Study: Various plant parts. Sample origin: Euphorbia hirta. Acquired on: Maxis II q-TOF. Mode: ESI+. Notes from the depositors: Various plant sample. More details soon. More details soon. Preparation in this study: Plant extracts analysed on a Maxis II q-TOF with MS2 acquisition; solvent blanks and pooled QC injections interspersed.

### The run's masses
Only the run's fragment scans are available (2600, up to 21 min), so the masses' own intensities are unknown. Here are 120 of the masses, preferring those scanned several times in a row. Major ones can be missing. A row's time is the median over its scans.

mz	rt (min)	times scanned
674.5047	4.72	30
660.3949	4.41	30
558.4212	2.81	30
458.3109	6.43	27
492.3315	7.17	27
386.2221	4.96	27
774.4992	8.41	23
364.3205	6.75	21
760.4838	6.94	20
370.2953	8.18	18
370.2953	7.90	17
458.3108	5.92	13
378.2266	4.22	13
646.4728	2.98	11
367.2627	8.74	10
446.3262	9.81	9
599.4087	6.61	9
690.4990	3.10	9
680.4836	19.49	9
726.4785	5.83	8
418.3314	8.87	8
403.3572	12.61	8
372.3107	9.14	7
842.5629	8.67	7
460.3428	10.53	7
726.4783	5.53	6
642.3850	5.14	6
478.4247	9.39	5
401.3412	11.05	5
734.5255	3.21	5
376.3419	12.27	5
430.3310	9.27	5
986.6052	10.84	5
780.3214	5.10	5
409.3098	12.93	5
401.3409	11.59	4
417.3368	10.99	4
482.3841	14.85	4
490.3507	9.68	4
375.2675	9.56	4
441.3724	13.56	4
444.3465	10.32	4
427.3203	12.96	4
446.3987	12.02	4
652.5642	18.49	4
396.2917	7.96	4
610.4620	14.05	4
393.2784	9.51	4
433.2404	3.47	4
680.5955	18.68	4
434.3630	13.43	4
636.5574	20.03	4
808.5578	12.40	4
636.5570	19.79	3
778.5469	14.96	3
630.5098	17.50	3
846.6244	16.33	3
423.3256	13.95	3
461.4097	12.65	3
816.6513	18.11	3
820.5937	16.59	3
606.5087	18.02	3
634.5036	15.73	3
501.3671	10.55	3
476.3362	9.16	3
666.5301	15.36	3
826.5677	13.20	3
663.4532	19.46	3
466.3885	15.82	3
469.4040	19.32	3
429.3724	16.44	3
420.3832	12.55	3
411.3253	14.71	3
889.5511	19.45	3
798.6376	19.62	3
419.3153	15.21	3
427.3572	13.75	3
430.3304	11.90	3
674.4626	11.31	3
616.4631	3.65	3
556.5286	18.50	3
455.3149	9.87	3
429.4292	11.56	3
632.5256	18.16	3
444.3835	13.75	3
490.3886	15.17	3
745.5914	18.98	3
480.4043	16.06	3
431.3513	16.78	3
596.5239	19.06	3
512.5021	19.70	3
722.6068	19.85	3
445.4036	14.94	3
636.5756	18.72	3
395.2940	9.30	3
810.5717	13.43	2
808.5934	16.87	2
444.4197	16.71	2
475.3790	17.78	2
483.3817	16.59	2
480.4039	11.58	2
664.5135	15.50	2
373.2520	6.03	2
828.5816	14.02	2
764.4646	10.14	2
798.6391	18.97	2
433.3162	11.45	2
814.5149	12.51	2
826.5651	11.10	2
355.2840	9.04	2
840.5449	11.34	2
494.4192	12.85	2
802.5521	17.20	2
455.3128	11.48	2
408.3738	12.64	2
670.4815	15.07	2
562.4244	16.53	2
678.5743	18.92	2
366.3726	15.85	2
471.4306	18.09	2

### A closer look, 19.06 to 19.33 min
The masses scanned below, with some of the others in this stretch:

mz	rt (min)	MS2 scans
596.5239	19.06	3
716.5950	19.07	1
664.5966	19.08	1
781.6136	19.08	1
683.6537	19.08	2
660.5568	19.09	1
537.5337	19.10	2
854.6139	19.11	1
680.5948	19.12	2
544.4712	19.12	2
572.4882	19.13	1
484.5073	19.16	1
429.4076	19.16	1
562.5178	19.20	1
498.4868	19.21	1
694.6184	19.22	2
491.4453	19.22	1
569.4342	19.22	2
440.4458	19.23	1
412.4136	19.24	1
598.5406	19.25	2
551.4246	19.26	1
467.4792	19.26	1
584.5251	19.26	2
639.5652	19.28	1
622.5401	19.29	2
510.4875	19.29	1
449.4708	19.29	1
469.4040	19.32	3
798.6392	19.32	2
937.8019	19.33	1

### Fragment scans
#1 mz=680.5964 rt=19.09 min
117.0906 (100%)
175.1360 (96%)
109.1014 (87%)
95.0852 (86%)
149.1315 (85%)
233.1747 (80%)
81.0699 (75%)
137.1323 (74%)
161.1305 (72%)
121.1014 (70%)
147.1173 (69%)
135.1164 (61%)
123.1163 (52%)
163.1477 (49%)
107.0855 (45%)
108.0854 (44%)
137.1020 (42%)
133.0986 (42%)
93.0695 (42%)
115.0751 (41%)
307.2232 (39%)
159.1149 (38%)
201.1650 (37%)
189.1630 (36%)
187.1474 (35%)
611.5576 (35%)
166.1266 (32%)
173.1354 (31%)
Ion formula probably C45H78NO3+. This scan alone may not settle the call. Estimated probability 0.72.
Annotated peaks:
- m/z 81.0699 C6H9+
- m/z 93.0695 C7H9+
- m/z 95.0852 C7H11+
- m/z 107.0855 C8H11+
- m/z 109.1014 C8H13+
- m/z 115.0751 C6H11O2+
- m/z 117.0906 C6H13O2+
- m/z 137.1323 C10H17+
- m/z 147.1173 C11H15+
- m/z 163.1477 C12H19+
- m/z 175.1360 C12H17N+•
- m/z 187.1474 C14H19+
- m/z 189.1630 C14H21+

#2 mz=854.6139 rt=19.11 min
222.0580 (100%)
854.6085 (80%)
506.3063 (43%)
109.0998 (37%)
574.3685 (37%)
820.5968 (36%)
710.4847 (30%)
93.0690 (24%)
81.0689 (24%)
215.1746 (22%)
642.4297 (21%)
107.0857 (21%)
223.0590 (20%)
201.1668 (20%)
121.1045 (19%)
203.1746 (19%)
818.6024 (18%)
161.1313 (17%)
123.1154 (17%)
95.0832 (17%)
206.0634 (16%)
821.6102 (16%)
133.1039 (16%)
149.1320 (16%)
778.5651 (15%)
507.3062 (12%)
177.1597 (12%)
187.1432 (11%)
Fragments with one fitting formula: 107.0857 C8H11+, 93.0690 C7H9+.

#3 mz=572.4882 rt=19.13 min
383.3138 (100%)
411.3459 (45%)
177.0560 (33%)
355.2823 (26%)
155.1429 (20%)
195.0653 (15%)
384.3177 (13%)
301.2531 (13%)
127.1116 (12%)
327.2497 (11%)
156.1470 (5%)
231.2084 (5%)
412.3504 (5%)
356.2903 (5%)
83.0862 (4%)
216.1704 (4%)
Lipid: TG 30:0 (C33H62O6, [M+NH4]+). Sum composition; the individual chains are not resolved.
Annotated peaks:
- m/z 83.0862 C6H11+
- m/z 127.1116 C8H15O+
- m/z 155.1429 C10H19O+
- m/z 195.0653 C10H11O4+
- m/z 301.2531 C21H33O+
- m/z 355.2823 C21H39O4+
- m/z 383.3138 C23H43O4+
- m/z 411.3459 C25H47O4+

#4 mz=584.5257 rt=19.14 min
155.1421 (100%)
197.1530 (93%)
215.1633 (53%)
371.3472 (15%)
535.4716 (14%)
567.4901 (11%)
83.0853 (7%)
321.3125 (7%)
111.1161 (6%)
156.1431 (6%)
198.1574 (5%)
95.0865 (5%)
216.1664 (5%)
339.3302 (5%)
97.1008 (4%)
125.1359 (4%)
Ranked ion formulas (unconfirmed): C35H70NO5+ 0.65. The first would be C35H66O5 as [M+NH4]+. Assuming C35H70NO5+: fragments: 535.4716 C34H63O4+, 215.1633 C12H23O3+, 197.1530 C12H21O2+, 155.1421 C10H19O+, 111.1161 C8H15+, 97.1008 C7H13+, 83.0853 C6H11+.

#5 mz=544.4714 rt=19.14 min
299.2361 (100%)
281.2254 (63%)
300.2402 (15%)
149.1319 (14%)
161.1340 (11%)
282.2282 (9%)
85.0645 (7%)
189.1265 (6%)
Ranked ion formulas (unconfirmed): C35H62NO3+ 0.63. The first would be C35H61NO3 as [M+H]+. Assuming C35H62NO3+: peaks explained: 299.2361 C21H31O+, 281.2254 C21H29+, 189.1265 C13H17O+, 85.0645 C5H9O+.

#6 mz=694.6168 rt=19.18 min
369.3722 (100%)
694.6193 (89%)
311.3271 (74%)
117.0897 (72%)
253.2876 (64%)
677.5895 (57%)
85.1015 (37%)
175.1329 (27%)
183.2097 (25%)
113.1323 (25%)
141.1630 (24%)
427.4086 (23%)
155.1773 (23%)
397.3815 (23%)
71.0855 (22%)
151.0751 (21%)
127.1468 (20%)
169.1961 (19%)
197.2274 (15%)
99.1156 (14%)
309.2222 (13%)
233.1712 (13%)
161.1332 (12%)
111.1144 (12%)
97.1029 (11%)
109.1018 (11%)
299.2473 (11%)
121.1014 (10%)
Ion C39H84NO8+, likely [M+NH4]+ of C39H80O8; structure open. Estimated probability 0.94. Likely class: Organooxygen compounds.
Chance of each structure for C39H80O8 [M+NH4]+:
- CCCCCCCCCCCCCCCCCCOC(C)COC(C)COC(C)COC(C)COC(C)COC(C)COC(C)CO (0.08)
- CCCCCCCCCCCCCCCCCCOCC(C)OCC(C)OCC(C)OCC(C)OCC(C)OCC(C)OCC(C)O (in silico) (0.07)
- something else (0.85)
Annotated peaks:
- m/z 71.0855 C5H11+
- m/z 85.1015 C6H13+
- m/z 99.1156 C7H15+
- m/z 109.1018 C8H13+
- m/z 113.1323 C8H17+
- m/z 141.1630 C10H21+
- m/z 151.0751 C9H11O2+
- m/z 175.1329 C9H19O3+
- m/z 183.2097 C13H27+
- m/z 253.2876 C18H37+
- m/z 369.3722 C24H49O2+
- m/z 677.5895 C39H81O8+
- m/z 694.6193 C39H84NO8+ (precursor)

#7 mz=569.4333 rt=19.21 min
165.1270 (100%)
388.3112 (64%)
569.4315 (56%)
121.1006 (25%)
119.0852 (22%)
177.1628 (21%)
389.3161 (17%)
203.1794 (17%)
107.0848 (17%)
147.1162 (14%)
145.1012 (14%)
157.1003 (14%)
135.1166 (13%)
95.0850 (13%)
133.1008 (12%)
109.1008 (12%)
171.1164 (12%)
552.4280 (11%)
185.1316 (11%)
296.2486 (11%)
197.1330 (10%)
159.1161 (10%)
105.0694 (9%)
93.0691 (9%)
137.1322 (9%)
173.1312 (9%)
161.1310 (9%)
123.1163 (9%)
Ion C40H57O2+, likely [M+H]+ of C40H56O2; structure open. Estimated probability 0.81. Likely class: Prenol lipids.
Chance of each structure for C40H56O2 [M+H]+:
- Zeaxanthin, CC(C=CC=C(C)C=CC1=C(C)CC(O)CC1(C)C)=CC=CC=C(C)C=CC=C(C)C=CC1=C(C)CC(O)CC1(C)C (0.26)
- Cryptoflavin, CC(C=CC=C(C)C=CC1=C(C)CC(O)CC1(C)C)=CC=CC=C(C)C=CC=C(C)C1C=C2C(C)(C)CCCC2(C)O1 (0.07)
- CC(C=CC1=C(C)CCCC1(C)C)=CC=CC(C)=CCOC(=O)C=C(C)C=CC=C(C)C=CC1=C(C)CCCC1(C)C (0.05)
- CC(C=CC=C(C)C=CC1=C(C)C(=O)C(O)CC1(C)C)=CC=CC=C(C)C=CC=C(C)CCC1=C(C)CCCC1(C)C (0.04)
- 5,8-Epoxy-5,8-dihydro-beta,beta-caroten-3-ol, CC(C=CC=C(C)C=CC1=C(C)CCCC1(C)C)=CC=CC=C(C)C=CC=C(C)C1C=C2C(C)(C)CC(O)CC2(C)O1 (0.04)
- something else (0.54)
Annotated peaks:
- m/z 93.0691 C7H9+
- m/z 95.0850 C7H11+
- m/z 105.0694 C8H9+
- m/z 107.0848 C8H11+
- m/z 109.1008 C8H13+
- m/z 119.0852 C9H11+
- m/z 137.1322 C10H17+
- m/z 145.1012 C11H13+
- m/z 147.1162 C11H15+
- m/z 157.1003 C12H13+
- m/z 159.1161 C12H15+
- m/z 165.1270 C11H17O+
- m/z 171.1164 C13H15+
- m/z 173.1312 C13H17+
- m/z 177.1628 C13H21+
- m/z 185.1316 C14H17+
- m/z 203.1794 C15H23+
- m/z 296.2486 C22H32+•
- m/z 388.3112 C29H40+•
- m/z 569.4315 C40H57O2+ (precursor)

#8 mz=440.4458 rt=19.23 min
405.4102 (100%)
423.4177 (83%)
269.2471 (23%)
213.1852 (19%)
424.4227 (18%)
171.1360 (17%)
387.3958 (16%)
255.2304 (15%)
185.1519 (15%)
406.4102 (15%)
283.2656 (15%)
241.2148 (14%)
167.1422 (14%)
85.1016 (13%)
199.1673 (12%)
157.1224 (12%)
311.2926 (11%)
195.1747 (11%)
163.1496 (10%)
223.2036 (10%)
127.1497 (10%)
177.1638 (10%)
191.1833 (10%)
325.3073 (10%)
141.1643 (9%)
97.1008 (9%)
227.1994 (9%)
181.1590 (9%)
Ion formula C28H58NO2+; adduct and structure open.

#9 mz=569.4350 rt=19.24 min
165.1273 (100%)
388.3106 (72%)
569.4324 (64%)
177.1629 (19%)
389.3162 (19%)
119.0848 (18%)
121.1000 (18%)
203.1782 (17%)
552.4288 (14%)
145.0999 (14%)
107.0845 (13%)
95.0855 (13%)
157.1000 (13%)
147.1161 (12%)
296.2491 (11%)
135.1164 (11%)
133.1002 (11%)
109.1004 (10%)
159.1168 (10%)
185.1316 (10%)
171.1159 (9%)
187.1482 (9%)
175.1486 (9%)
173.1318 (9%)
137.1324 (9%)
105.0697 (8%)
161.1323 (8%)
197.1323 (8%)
Ion C40H57O2+, likely [M+H]+ of C40H56O2; structure open. Estimated probability 0.81.
Chance of each structure for C40H56O2 [M+H]+:
- Zeaxanthin, CC(C=CC=C(C)C=CC1=C(C)CC(O)CC1(C)C)=CC=CC=C(C)C=CC=C(C)C=CC1=C(C)CC(O)CC1(C)C (0.26)
- Cryptoflavin, CC(C=CC=C(C)C=CC1=C(C)CC(O)CC1(C)C)=CC=CC=C(C)C=CC=C(C)C1C=C2C(C)(C)CCCC2(C)O1 (0.07)
- CC(C=CC1=C(C)CCCC1(C)C)=CC=CC(C)=CCOC(=O)C=C(C)C=CC=C(C)C=CC1=C(C)CCCC1(C)C (0.05)
- CC(C=CC=C(C)C=CC1=C(C)C(=O)C(O)CC1(C)C)=CC=CC=C(C)C=CC=C(C)CCC1=C(C)CCCC1(C)C (0.04)
- 5,8-Epoxy-5,8-dihydro-beta,beta-caroten-3-ol, CC(C=CC=C(C)C=CC1=C(C)CCCC1(C)C)=CC=CC=C(C)C=CC=C(C)C1C=C2C(C)(C)CC(O)CC2(C)O1 (0.04)
- something else (0.54)
Annotated peaks:
- m/z 95.0855 C7H11+
- m/z 105.0697 C8H9+
- m/z 107.0845 C8H11+
- m/z 109.1004 C8H13+
- m/z 119.0848 C9H11+
- m/z 137.1324 C10H17+
- m/z 145.0999 C11H13+
- m/z 147.1161 C11H15+
- m/z 157.1000 C12H13+
- m/z 159.1168 C12H15+
- m/z 165.1273 C11H17O+
- m/z 171.1159 C13H15+
- m/z 173.1318 C13H17+
- m/z 175.1486 C13H19+
- m/z 177.1629 C13H21+
- m/z 185.1316 C14H17+
- m/z 187.1482 C14H19+
- m/z 197.1323 C15H17+
- m/z 203.1782 C15H23+
- m/z 296.2491 C22H32+•
- m/z 388.3106 C29H40+•
- m/z 569.4324 C40H57O2+ (precursor)

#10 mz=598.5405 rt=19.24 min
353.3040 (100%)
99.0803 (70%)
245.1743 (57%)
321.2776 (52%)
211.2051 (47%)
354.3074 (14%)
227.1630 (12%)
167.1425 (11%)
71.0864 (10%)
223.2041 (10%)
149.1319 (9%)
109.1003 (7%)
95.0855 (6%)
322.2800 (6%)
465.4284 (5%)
Ion C36H72NO5+, likely [M+NH4]+ of C36H68O5; structure open. Estimated probability 0.97.
Annotated peaks:
- m/z 95.0855 C7H11+
- m/z 99.0803 C6H11O+
- m/z 109.1003 C8H13+
- m/z 167.1425 C11H19O+
- m/z 211.2051 C14H27O+
- m/z 227.1630 C13H23O3+
- m/z 245.1743 C13H25O4+
- m/z 321.2776 C21H37O2+
- m/z 353.3040 C22H41O3+
- m/z 465.4284 C30H57O3+

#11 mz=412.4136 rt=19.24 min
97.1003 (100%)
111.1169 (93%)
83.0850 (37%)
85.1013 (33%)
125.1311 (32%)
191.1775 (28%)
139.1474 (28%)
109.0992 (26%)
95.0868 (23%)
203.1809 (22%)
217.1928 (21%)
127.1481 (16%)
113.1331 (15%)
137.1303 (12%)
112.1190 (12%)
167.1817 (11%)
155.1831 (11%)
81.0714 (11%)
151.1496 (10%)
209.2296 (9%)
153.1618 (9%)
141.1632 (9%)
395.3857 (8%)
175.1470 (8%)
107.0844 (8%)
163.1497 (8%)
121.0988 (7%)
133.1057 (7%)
Ranked ion formulas (unconfirmed): C26H54NO2+ 0.63. The first would be C26H53NO2 as [M+H]+. Assuming C26H54NO2+: fragments: 175.1470 C13H19+, 141.1632 C10H21+, 139.1474 C10H19+, 127.1481 C9H19+, 113.1331 C8H17+, 111.1169 C8H15+, 107.0844 C8H11+, 97.1003 C7H13+, 85.1013 C6H13+, 83.0850 C6H11+.

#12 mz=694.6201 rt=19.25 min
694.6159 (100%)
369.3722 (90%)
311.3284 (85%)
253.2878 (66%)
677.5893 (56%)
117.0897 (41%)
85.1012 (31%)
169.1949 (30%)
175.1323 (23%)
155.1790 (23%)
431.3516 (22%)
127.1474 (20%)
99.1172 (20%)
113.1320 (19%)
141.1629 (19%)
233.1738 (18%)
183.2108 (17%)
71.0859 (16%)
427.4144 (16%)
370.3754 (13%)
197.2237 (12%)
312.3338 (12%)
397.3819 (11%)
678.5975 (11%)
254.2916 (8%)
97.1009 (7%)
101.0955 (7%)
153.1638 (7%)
Ion C39H84NO8+, likely [M+NH4]+ of C39H80O8; structure open. Estimated probability 0.96. Likely class: Organooxygen compounds.
Chance of each structure for C39H80O8 [M+NH4]+:
- CCCCCCCCCCCCCCCCCCOC(C)COC(C)COC(C)COC(C)COC(C)COC(C)COC(C)CO (0.08)
- CCCCCCCCCCCCCCCCCCOCC(C)OCC(C)OCC(C)OCC(C)OCC(C)OCC(C)OCC(C)O (in silico) (0.07)
- something else (0.85)
Annotated peaks:
- m/z 71.0859 C5H11+
- m/z 85.1012 C6H13+
- m/z 97.1009 C7H13+
- m/z 99.1172 C7H15+
- m/z 101.0955 C6H13O+
- m/z 113.1320 C8H17+
- m/z 127.1474 C9H19+
- m/z 141.1629 C10H21+
- m/z 153.1638 C11H21+
- m/z 155.1790 C11H23+
- m/z 169.1949 C12H25+
- m/z 175.1323 C9H19O3+
- m/z 183.2108 C13H27+
- m/z 233.1738 C12H25O4+
- m/z 253.2878 C18H37+
- m/z 369.3722 C24H49O2+
- m/z 677.5893 C39H81O8+
- m/z 694.6159 C39H84NO8+ (precursor)

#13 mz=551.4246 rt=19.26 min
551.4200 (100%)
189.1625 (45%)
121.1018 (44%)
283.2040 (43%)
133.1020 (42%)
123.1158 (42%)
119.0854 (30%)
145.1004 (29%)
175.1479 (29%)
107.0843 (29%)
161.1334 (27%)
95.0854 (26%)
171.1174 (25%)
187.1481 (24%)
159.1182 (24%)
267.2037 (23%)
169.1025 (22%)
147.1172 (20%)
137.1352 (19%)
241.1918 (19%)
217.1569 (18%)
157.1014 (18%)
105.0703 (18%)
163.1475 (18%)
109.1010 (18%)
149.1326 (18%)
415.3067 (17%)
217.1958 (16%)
Fragments with one fitting formula: 163.1475 C12H19+, 157.1014 C12H13+, 145.1004 C11H13+, 119.0854 C9H11+, 109.1010 C8H13+, 105.0703 C8H9+, 95.0854 C7H11+.

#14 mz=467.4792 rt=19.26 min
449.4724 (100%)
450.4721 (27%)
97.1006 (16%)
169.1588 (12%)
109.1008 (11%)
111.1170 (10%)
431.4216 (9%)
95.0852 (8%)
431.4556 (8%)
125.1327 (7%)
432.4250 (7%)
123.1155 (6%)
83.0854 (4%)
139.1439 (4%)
Ion C31H63O2+, likely [M+H]+ of C31H62O2; structure open. Estimated probability 0.93. Likely class: Fatty Acyls.
Annotated peaks:
- m/z 83.0854 C6H11+
- m/z 95.0852 C7H11+
- m/z 97.1006 C7H13+
- m/z 109.1008 C8H13+
- m/z 111.1170 C8H15+
- m/z 125.1327 C9H17+
- m/z 169.1588 C11H21O+
- m/z 449.4724 C31H61O+

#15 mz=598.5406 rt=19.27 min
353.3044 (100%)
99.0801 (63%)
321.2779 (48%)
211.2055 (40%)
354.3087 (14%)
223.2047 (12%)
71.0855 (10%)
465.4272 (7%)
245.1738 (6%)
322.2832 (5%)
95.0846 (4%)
Ion C36H72NO5+, likely [M+NH4]+ of C36H68O5; structure open. Estimated probability 0.99.
Annotated peaks:
- m/z 71.0855 C5H11+
- m/z 95.0846 C7H11+
- m/z 99.0801 C6H11O+
- m/z 211.2055 C14H27O+
- m/z 223.2047 C15H27O+
- m/z 245.1738 C13H25O4+
- m/z 321.2779 C21H37O2+
- m/z 353.3044 C22H41O3+
- m/z 465.4272 C30H57O3+

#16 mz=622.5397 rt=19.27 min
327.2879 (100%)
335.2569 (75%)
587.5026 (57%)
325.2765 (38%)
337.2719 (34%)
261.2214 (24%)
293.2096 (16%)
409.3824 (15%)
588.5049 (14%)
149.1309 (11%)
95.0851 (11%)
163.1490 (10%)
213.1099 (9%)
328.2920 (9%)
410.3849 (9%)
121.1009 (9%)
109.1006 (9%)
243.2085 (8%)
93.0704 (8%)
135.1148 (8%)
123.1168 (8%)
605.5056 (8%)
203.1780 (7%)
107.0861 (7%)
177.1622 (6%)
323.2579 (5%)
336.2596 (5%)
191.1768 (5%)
Ion formula C38H72NO5+; adduct and structure open. Estimated probability 1.00. Likely class: Glycerolipids.
Annotated peaks:
- m/z 93.0704 C7H9+
- m/z 95.0851 C7H11+
- m/z 107.0861 C8H11+
- m/z 109.1006 C8H13+
- m/z 203.1780 C15H23+
- m/z 261.2214 C18H29O+
- m/z 293.2096 C18H29O3+
- m/z 323.2579 C20H35O3+
- m/z 325.2765 C23H35N+•
- m/z 327.2879 C20H39O3+
- m/z 335.2569 C21H35O3+
- m/z 337.2719 C21H37O3+
- m/z 587.5026 C38H67O4+

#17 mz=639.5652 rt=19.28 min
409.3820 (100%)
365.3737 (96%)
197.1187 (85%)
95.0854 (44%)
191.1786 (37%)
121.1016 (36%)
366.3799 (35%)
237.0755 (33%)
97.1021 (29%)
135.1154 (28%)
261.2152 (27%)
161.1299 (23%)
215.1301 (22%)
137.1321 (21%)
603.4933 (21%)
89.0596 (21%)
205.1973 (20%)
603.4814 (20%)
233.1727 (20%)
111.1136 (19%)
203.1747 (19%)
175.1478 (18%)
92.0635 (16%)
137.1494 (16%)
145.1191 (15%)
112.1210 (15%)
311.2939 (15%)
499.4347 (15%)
Ion formula probably C38H75N2O5+. Another ion of the same compound would help confirm this.

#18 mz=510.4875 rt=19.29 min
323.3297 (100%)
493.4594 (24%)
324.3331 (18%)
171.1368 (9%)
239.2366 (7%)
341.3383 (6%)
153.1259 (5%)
Ion formula probably C32H64NO3+. Estimated probability 0.81.
Annotated peaks:
- m/z 171.1368 C10H19O2+
- m/z 239.2366 C16H31O+
- m/z 323.3297 C22H43O+
- m/z 493.4594 C32H61O3+

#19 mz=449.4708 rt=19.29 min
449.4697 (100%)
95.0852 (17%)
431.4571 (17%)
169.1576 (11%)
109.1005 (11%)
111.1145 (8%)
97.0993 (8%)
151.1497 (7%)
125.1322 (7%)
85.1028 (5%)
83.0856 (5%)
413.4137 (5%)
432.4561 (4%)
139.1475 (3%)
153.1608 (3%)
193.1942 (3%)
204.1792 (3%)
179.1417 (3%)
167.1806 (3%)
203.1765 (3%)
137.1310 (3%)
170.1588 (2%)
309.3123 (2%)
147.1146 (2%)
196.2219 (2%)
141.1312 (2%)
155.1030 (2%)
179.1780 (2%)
Ion formula C31H61O+; adduct and structure open. Another ion of the same compound would help confirm this.

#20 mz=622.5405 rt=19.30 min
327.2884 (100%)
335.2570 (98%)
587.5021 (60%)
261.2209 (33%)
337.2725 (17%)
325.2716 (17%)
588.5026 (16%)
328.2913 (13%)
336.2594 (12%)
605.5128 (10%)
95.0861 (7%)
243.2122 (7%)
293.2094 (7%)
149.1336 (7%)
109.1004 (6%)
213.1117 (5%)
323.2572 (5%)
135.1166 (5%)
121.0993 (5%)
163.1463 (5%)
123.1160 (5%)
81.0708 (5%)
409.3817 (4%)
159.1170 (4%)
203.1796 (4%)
DG 17:0_18:3, C38H68O5, [M+NH4]+; diacylglycerol by its class-specific fragments. Chain lengths come from the fragments; sn-positions and double-bond positions are open.
Annotated peaks:
- m/z 95.0861 C7H11+
- m/z 109.1004 C8H13+
- m/z 159.1170 C12H15+
- m/z 203.1796 C15H23+
- m/z 213.1117 C11H17O4+
- m/z 261.2209 C18H29O+
- m/z 293.2094 C18H29O3+
- m/z 323.2572 C20H35O3+
- m/z 325.2716 C20H37O3+
- m/z 327.2884 C20H39O3+
- m/z 335.2570 C21H35O3+
- m/z 337.2725 C21H37O3+
- m/z 587.5021 C38H67O4+
- m/z 605.5128 C38H69O5+

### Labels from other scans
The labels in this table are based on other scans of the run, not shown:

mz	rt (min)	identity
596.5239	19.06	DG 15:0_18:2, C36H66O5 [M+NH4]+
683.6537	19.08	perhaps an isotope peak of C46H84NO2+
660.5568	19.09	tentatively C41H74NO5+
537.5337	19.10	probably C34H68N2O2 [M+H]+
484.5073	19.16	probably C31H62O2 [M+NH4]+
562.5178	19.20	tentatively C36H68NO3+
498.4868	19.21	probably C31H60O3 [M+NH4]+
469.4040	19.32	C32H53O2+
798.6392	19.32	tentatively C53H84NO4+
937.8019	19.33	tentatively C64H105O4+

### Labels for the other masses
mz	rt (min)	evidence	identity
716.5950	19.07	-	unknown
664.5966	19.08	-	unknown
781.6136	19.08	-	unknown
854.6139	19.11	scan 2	unknown
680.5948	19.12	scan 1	tentatively C45H78NO3+
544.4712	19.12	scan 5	unknown
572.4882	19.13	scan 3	TG 30:0, C33H62O6 [M+NH4]+
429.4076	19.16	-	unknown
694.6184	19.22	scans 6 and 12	probably C39H80O8 [M+NH4]+
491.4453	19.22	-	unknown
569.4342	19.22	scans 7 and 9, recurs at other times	probably C40H56O2 [M+H]+ (perhaps background, or a peak's tail)
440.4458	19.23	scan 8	probably C28H58NO2+
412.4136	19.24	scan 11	unknown
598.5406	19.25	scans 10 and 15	probably C36H68O5 [M+NH4]+
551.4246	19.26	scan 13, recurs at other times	unknown (perhaps background, or a peak's tail)
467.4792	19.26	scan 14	probably C31H62O2 [M+H]+
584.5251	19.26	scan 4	unknown
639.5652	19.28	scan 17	tentatively C38H75N2O5+
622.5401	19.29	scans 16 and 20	DG 17:0_18:3, C38H68O5 [M+NH4]+
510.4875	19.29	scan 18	tentatively C32H64NO3+
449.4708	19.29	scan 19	probably C31H61O+